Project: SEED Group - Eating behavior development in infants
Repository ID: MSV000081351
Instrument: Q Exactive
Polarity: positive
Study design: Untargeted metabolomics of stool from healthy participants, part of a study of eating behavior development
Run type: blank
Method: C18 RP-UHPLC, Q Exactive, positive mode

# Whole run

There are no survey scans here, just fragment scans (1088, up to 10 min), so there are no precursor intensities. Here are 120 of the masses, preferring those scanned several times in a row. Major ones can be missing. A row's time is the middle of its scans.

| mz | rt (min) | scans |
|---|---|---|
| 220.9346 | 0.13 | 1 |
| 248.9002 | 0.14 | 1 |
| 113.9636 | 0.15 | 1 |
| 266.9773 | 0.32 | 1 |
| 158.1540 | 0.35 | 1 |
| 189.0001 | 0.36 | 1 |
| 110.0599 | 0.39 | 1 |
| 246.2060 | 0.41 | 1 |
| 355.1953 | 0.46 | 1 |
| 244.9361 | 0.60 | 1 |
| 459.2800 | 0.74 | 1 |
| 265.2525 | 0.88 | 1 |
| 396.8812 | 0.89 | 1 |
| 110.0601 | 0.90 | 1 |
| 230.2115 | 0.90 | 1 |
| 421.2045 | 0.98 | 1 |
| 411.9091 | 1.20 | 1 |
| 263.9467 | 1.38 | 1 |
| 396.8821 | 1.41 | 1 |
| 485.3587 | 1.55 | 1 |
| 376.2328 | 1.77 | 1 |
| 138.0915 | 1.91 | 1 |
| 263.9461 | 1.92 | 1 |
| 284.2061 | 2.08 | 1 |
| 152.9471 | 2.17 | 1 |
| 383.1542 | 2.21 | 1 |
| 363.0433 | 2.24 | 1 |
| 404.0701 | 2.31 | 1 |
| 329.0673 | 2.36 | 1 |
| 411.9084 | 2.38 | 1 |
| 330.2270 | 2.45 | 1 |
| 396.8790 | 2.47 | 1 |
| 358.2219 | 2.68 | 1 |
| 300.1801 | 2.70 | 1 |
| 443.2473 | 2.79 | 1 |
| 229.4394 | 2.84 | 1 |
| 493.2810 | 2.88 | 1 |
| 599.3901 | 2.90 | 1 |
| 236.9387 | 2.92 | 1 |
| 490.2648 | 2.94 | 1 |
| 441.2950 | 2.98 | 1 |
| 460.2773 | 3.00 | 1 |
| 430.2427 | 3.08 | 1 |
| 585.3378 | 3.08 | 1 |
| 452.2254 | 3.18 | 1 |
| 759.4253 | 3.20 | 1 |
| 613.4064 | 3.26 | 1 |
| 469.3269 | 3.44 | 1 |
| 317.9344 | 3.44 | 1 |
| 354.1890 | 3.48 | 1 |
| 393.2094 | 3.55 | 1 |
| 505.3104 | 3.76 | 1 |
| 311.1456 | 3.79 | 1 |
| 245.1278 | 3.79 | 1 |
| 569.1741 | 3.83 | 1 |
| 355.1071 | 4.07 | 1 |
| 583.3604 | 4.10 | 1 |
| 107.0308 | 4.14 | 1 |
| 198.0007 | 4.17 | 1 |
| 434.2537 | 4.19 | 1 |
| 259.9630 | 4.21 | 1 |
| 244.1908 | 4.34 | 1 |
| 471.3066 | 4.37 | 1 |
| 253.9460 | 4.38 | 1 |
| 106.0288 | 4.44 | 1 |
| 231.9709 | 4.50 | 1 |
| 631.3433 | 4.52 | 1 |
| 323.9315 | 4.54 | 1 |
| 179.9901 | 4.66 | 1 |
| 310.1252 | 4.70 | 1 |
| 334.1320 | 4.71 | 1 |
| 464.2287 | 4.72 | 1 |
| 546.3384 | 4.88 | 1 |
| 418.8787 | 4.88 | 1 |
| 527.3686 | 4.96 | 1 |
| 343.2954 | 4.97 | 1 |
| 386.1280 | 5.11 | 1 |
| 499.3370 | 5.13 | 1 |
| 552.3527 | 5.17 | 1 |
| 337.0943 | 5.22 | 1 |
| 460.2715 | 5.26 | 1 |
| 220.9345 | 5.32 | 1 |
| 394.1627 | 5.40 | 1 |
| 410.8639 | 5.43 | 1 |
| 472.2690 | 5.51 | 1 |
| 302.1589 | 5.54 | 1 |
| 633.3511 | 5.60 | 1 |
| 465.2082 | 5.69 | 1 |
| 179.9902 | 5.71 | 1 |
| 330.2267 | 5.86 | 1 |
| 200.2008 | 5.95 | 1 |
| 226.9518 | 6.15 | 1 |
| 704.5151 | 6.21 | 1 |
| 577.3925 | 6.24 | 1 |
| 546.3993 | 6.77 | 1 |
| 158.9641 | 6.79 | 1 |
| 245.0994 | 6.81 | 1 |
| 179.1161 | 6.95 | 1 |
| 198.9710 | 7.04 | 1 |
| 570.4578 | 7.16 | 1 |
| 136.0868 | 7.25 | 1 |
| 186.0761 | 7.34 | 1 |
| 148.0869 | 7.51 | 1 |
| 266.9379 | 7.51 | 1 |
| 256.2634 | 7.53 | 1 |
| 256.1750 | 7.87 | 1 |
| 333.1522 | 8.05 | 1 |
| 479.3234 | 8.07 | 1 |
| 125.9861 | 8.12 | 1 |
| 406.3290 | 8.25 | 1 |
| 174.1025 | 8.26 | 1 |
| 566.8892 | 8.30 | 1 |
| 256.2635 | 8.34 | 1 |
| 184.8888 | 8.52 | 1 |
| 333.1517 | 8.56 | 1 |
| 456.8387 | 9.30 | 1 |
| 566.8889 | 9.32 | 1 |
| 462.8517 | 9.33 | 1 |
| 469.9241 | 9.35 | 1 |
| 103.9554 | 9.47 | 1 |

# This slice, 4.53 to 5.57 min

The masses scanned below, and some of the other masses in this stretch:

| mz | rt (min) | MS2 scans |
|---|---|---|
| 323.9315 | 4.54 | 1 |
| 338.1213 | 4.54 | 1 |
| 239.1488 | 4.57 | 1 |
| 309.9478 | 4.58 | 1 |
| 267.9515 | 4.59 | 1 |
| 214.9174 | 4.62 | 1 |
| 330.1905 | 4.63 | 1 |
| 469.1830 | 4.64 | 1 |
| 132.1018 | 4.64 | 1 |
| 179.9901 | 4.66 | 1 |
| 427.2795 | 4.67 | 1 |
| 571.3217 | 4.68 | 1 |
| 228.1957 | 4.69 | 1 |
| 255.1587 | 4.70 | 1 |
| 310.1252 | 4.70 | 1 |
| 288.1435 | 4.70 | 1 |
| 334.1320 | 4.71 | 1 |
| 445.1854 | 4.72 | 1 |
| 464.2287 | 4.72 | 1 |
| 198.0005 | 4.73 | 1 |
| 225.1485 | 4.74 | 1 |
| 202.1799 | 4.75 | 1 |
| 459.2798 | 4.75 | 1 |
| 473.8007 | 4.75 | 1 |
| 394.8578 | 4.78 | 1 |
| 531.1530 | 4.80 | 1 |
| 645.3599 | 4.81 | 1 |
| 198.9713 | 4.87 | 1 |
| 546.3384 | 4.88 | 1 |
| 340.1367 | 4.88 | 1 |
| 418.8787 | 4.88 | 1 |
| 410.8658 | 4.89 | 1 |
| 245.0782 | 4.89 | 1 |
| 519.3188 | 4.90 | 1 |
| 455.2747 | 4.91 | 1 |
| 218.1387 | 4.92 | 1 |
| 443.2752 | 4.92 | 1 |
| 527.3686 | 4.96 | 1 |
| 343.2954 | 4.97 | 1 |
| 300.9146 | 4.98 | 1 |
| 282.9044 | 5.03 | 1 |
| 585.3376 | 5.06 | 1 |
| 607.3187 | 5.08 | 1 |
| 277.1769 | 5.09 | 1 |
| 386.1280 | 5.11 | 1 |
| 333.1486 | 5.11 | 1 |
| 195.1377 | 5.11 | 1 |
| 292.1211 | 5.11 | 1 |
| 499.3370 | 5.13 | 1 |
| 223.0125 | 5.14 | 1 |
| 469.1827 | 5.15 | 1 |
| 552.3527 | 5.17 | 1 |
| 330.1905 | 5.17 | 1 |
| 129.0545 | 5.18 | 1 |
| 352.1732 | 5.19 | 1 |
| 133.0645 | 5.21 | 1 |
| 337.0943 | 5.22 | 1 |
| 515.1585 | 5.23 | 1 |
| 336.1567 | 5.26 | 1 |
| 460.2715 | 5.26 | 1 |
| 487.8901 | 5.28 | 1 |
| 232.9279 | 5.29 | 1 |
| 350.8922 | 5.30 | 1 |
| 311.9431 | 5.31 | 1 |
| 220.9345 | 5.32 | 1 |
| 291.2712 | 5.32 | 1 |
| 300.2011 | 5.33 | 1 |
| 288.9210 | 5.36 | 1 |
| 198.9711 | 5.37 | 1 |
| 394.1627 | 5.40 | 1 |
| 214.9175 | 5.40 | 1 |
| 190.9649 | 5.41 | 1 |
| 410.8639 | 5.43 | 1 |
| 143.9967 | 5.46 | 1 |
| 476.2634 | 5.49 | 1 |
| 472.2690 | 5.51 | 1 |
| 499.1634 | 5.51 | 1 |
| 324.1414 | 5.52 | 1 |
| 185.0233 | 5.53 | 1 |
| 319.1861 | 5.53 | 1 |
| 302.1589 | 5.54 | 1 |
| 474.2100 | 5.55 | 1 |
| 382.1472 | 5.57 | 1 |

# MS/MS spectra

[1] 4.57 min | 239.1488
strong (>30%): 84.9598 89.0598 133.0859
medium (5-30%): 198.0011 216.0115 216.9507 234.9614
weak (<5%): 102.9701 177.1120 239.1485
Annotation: Likely pentaethylene glycol, OCCOCCOCCOCCOCCO (C10H22O6, [M+H]+). Likely class: Organooxygen compounds.
Annotated peaks:
  239.1485 C10H23O6+ (precursor)
  133.0859 C6H13O3+ (piece *CCOCCOCCO)
  89.0598 C4H9O2+ (piece *CCOCCO)
Ranked candidates for C10H22O6 [M+H]+:
  87% pentaethylene glycol, OCCOCCOCCOCCOCCO
  13% not listed

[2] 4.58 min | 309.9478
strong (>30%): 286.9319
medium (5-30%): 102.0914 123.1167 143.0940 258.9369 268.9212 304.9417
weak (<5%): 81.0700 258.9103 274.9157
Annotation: Likely inorganic or metal-containing ion.

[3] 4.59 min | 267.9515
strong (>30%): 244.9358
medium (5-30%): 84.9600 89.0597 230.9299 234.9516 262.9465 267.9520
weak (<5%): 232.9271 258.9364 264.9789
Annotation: Likely inorganic or metal-containing ion.

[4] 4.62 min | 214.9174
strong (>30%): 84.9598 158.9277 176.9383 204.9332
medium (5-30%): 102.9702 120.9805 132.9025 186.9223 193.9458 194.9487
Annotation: Likely inorganic or metal-containing ion.

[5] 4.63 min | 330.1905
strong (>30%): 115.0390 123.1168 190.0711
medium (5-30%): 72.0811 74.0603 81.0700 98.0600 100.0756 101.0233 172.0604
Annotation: Best ion formula, uncertain: C16H28NO6+.
Annotated peaks:
  190.0711 C7H12NO5+
  172.0604 C7H10NO4+
  123.1168 C9H15+
  115.0390 C5H7O3+
  101.0233 C4H5O3+
  100.0756 C5H10NO+
  98.0600 C5H8NO+
  81.0700 C6H9+
  74.0603 C3H8NO+
  72.0811 C4H10N+

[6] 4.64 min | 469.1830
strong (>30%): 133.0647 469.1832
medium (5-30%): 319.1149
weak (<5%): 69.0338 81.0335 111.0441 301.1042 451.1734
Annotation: Best ion formula, uncertain: C24H30NaO8+.
Annotated peaks:
  469.1832 C24H30NaO8+ (precursor)
  451.1734 C24H28NaO7+
  319.1149 C15H20NaO6+
  301.1042 C15H18NaO5+
  133.0647 C9H9O+
  81.0335 C5H5O+

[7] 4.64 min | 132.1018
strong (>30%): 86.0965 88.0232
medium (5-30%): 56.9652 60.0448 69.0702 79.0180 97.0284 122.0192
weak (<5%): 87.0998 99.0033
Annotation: [M+H]+ of C6H13NO2; a weak lead is Leucine, CC(C)CC(N)C(=O)O or something close to it.
Annotated peaks:
  86.0965 C5H12N+
  69.0702 C5H9+
  60.0448 C2H6NO+

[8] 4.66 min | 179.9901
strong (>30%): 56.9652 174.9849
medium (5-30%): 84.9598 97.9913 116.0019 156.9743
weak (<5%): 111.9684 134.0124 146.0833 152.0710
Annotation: Likely calcium adduct ion: CaC5H6N3S+.

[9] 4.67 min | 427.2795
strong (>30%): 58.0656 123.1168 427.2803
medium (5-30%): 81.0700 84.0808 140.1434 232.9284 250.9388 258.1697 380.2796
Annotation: Ion C22H39N2O6+, likely [M+H]+ of C22H38N2O6; structure open.
Annotated peaks:
  427.2803 C22H39N2O6+ (precursor)
  258.1697 C13H24NO4+
  140.1434 C9H18N+
  123.1168 C9H15+
  84.0808 C5H10N+
  81.0700 C6H9+
  58.0656 C3H8N+

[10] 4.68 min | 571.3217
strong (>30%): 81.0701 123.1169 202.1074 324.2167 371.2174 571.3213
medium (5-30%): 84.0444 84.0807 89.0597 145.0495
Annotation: Ranked ion formulas (unconfirmed): C28H47N2O10+ 0.51. Under C28H47N2O10+: fragments: 371.2174 C18H31N2O6+, 324.2167 C18H30NO4+, 202.1074 C9H16NO4+, 145.0495 C6H9O4+, 123.1169 C9H15+, 89.0597 C4H9O2+, 84.0807 C5H10N+, 84.0444 C4H6NO+, 81.0701 C6H9+.

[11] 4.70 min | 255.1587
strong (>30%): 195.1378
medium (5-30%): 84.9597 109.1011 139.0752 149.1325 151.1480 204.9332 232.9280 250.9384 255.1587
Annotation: Ion C14H23O4+, likely [M+H]+ of C14H22O4; structure open.
Annotated peaks:
  255.1587 C14H23O4+ (precursor)
  195.1378 C12H19O2+
  151.1480 C11H19+
  149.1325 C11H17+
  139.0752 C8H11O2+
  109.1011 C8H13+

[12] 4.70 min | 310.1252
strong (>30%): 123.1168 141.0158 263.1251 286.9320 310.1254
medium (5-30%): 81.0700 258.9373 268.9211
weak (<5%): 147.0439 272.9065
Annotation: Best ion formula, uncertain: C13H21NNaO6+.
Annotated peaks:
  310.1254 C13H21NNaO6+ (precursor)
  147.0439 C9H7O2+
  141.0158 C4H6NaO4+
  123.1168 C9H15+
  81.0700 C6H9+

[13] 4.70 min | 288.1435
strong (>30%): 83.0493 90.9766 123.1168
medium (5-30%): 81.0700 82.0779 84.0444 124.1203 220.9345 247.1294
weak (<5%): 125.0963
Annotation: Best ion formula, uncertain: C13H22NO6+.
Annotated peaks:
  125.0963 C8H13O+
  123.1168 C9H15+
  84.0444 C4H6NO+
  83.0493 C5H7O+
  81.0700 C6H9+

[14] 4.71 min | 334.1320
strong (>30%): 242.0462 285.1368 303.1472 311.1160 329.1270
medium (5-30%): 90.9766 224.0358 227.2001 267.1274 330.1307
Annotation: Likely metal adduct ion.

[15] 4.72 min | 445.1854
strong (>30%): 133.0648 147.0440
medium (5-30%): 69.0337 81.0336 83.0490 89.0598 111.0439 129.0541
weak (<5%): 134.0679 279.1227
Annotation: Best ion formula, uncertain: C24H29O8+. A better scan would help confirm this.
Annotated peaks:
  147.0440 C9H7O2+
  133.0648 C9H9O+
  129.0541 C6H9O3+
  111.0439 C6H7O2+
  89.0598 C4H9O2+
  83.0490 C5H7O+
  81.0336 C5H5O+
  69.0337 C4H5O+

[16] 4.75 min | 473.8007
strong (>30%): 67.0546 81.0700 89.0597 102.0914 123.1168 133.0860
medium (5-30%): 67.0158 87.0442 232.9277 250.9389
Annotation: Fragments with one fitting formula: 133.0860 C6H13O3+, 123.1168 C9H15+, 102.0914 C5H12NO+, 89.0597 C4H9O2+, 87.0442 C4H7O2+, 81.0700 C6H9+, 67.0546 C5H7+.

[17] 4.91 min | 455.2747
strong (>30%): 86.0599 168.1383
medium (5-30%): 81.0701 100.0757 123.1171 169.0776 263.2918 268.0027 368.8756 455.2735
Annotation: Best ion formula, uncertain: C26H40NaO5+. This ion alone may not settle the call. Much of the strong signal is not assigned to this ion.

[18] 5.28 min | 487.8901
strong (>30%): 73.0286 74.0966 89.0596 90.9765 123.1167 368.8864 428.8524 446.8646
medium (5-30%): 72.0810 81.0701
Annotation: Likely inorganic or metal-containing ion.

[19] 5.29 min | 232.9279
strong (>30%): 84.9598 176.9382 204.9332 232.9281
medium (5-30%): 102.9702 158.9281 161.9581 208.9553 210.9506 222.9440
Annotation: Likely inorganic or metal-containing ion.

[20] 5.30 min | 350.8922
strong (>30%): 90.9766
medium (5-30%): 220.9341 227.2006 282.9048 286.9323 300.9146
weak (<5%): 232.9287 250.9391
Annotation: Likely inorganic or metal-containing ion.

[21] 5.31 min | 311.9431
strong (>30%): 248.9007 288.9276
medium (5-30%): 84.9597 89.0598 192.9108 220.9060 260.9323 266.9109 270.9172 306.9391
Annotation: Likely inorganic or metal-containing ion.

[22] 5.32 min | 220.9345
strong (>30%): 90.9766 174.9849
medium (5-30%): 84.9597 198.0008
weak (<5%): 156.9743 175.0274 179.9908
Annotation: Likely inorganic or metal-containing ion.

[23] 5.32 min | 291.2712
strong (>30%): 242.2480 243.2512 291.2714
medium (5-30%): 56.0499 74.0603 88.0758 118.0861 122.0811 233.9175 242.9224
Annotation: Fragments with one fitting formula: 88.0758 C4H10NO+, 74.0603 C3H8NO+, 56.0499 C3H6N+.

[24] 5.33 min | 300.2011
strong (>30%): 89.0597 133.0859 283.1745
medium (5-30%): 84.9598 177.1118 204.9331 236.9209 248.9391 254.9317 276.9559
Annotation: Likely Hexaethylene glycol, OCCOCCOCCOCCOCCOCCO (C12H26O7, [M+NH4]+).
Annotated peaks:
  283.1745 C12H27O7+
  133.0859 C6H13O3+ (piece *CCOCCOCCO)
  89.0597 C4H9O2+ (piece *CCOCCO)
Ranked candidates for C12H26O7 [M+NH4]+:
  81% Hexaethylene glycol, OCCOCCOCCOCCOCCOCCO
  19% not listed

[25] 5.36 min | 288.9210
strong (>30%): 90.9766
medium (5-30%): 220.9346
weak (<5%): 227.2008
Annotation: Likely inorganic or metal-containing ion.

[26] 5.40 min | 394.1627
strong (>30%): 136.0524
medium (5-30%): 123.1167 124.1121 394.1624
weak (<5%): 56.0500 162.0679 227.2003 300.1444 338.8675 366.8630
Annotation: Fragments with one fitting formula: 124.1121 C8H14N+, 123.1167 C9H15+. Ranked ion formulas (unconfirmed): C16H29NO8P+ 0.23.

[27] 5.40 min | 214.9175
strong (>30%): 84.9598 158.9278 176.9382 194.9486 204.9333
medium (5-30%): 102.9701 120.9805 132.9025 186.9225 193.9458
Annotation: Likely inorganic or metal-containing ion.

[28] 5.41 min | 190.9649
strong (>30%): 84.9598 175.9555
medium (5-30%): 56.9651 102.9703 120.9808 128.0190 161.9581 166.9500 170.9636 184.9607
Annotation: Likely inorganic or metal-containing ion.

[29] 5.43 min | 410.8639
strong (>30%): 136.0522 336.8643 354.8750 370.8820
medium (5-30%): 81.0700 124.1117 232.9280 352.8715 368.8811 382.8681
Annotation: Likely inorganic or metal-containing ion. A better scan would help confirm this.

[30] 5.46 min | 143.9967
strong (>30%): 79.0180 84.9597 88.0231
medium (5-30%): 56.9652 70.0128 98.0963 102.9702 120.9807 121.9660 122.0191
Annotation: Fragments with one fitting formula: 79.0180 C5H3O+.

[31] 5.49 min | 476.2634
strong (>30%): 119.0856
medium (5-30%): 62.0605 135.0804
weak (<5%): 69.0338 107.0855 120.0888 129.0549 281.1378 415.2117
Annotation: Ranked ion formulas (unconfirmed): C26H38NO7+ 0.86. Under C26H38NO7+: assigned product ions: 415.2117 C24H31O6+, 135.0804 C9H11O+, 119.0856 C9H11+, 107.0855 C8H11+, 69.0338 C4H5O+.

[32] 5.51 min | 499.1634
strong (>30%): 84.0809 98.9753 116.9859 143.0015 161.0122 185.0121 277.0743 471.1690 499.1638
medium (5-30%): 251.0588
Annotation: Mass differences fit CO to 471.1690. Fragments with one fitting formula: 84.0809 C5H10N+. Ranked ion formulas (unconfirmed): C24H27N4O6S+ 0.08.

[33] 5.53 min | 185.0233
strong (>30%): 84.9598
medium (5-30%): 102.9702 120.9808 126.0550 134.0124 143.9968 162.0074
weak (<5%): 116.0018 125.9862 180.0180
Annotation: Likely calcium adduct ion: CaC5H9N2O3+.

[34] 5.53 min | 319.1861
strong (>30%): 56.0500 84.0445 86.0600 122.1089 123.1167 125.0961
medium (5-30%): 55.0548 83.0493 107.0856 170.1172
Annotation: Ranked ion formulas (unconfirmed): C14H27N2O6+ 0.53. If right, neutral C14H26N2O6, [M+H]+. Under C14H27N2O6+: assigned ions: 170.1172 C9H16NO2+, 125.0961 C8H13O+, 123.1167 C9H15+, 107.0856 C8H11+, 86.0600 C4H8NO+, 84.0445 C4H6NO+, 83.0493 C5H7O+, 56.0500 C3H6N+, 55.0548 C4H7+.

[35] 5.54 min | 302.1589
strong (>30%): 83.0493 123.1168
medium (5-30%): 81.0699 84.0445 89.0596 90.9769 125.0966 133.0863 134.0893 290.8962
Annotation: Best ion formula, uncertain: C14H24NO6+.
Annotated peaks:
  133.0863 C6H13O3+
  125.0966 C8H13O+
  123.1168 C9H15+
  89.0596 C4H9O2+
  84.0445 C4H6NO+
  83.0493 C5H7O+
  81.0699 C6H9+

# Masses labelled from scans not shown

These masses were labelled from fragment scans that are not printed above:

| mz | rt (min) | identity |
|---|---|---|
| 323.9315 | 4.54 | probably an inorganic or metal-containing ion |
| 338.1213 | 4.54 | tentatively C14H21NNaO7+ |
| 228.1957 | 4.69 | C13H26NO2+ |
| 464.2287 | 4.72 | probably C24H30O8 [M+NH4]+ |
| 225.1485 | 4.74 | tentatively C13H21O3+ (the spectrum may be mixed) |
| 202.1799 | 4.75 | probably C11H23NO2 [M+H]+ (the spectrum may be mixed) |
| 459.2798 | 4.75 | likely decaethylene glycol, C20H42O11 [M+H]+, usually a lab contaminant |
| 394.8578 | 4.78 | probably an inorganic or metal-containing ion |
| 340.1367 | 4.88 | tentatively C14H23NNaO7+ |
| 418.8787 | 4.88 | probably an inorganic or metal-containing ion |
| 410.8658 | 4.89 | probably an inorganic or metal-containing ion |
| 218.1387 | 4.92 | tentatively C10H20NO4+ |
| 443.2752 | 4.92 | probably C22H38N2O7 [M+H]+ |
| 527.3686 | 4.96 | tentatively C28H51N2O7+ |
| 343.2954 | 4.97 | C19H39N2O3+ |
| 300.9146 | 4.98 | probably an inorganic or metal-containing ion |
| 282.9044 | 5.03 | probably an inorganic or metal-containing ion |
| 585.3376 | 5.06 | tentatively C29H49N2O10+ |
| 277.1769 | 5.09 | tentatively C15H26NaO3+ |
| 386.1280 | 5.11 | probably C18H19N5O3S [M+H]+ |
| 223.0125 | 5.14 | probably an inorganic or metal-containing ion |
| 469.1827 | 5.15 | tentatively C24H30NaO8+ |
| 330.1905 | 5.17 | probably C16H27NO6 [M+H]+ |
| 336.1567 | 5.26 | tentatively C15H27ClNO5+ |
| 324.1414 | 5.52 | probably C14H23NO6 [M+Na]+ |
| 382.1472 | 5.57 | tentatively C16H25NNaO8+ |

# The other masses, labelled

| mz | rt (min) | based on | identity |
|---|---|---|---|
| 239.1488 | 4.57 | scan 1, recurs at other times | likely pentaethylene glycol, C10H22O6 [M+H]+, usually a lab contaminant (perhaps background, or a peak's tail) |
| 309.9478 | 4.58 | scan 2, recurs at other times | probably an inorganic or metal-containing ion (perhaps background, or a peak's tail) |
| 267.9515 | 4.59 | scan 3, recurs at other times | probably an inorganic or metal-containing ion (perhaps background, or a peak's tail) |
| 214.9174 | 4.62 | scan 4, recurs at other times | probably an inorganic or metal-containing ion (perhaps background, or a peak's tail) |
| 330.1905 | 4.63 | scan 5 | tentatively C16H28NO6+ |
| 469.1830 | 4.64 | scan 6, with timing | probably [M+Na]+ of the molecule that gives 464.2287 (C24H30O8) |
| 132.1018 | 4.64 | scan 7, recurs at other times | tentatively Leucine or an isomer, C6H13NO2 [M+H]+ (perhaps background, or a peak's tail) |
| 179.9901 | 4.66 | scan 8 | probably a calcium adduct ion |
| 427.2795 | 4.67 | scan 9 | probably C22H38N2O6 [M+H]+ |
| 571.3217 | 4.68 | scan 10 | not assigned |
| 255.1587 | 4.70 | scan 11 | probably C14H22O4 [M+H]+ |
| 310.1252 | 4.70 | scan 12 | tentatively C13H21NNaO6+ |
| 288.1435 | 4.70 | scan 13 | tentatively C13H22NO6+ |
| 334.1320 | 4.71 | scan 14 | probably a metal adduct ion |
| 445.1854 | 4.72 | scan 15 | tentatively C24H29O8+ |
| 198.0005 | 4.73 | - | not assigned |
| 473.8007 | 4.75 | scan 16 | not assigned |
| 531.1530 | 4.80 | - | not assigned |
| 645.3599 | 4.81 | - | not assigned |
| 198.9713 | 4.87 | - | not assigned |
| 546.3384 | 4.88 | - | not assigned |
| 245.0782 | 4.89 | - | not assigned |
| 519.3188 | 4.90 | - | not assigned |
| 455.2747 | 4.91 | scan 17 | tentatively C26H40NaO5+ (the spectrum may be mixed) |
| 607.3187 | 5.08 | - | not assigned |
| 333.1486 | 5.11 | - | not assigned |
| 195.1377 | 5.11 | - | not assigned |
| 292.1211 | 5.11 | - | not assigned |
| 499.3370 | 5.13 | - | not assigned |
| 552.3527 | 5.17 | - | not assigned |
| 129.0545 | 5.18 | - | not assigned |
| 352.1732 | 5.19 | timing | probably [M+Na]+ of the molecule that gives 330.1905 (C16H27NO6) |
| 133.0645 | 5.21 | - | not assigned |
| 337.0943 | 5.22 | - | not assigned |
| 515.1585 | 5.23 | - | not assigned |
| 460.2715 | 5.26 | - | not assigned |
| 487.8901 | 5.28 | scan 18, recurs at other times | probably an inorganic or metal-containing ion (perhaps background, or a peak's tail) |
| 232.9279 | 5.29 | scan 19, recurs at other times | probably an inorganic or metal-containing ion (perhaps background, or a peak's tail) |
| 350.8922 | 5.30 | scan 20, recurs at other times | probably an inorganic or metal-containing ion (perhaps background, or a peak's tail) |
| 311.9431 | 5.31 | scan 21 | probably an inorganic or metal-containing ion |
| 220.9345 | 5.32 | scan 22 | probably an inorganic or metal-containing ion |
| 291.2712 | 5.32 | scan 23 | not assigned |
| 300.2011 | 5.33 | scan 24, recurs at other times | likely Hexaethylene glycol, C12H26O7 [M+NH4]+, usually a lab contaminant (perhaps background, or a peak's tail) |
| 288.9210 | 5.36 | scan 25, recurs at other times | probably an inorganic or metal-containing ion (perhaps background, or a peak's tail) |
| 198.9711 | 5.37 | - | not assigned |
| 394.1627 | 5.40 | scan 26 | not assigned |
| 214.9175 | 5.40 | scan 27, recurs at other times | probably an inorganic or metal-containing ion (perhaps background, or a peak's tail) |
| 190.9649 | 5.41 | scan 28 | probably an inorganic or metal-containing ion |
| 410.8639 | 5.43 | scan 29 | probably an inorganic or metal-containing ion |
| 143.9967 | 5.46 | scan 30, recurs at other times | not assigned (perhaps background, or a peak's tail) |
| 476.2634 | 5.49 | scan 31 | not assigned |
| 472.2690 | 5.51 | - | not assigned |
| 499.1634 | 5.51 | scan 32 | not assigned |
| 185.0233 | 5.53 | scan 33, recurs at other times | probably a calcium adduct ion (perhaps background, or a peak's tail) |
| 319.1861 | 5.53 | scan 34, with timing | probably [M+NH4]+ of the molecule that gives 324.1414 (C14H23NO6) |
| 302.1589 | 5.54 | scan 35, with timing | probably [M+H]+ of the molecule that gives 324.1414 (C14H23NO6) |
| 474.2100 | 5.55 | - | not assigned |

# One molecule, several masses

- At 4.72 min, 2 masses probably come from one molecule, C24H30O8: 464.2287 [M+NH4]+ and 469.1830 [M+Na]+.
- At 5.17 min, 2 masses probably come from one molecule, C16H27NO6: 330.1905 [M+H]+ and 352.1732 [M+Na]+.
- At 5.52 min, 3 masses probably come from one molecule, C14H23NO6: 324.1414 [M+Na]+, 302.1589 [M+H]+ and 319.1861 [M+NH4]+.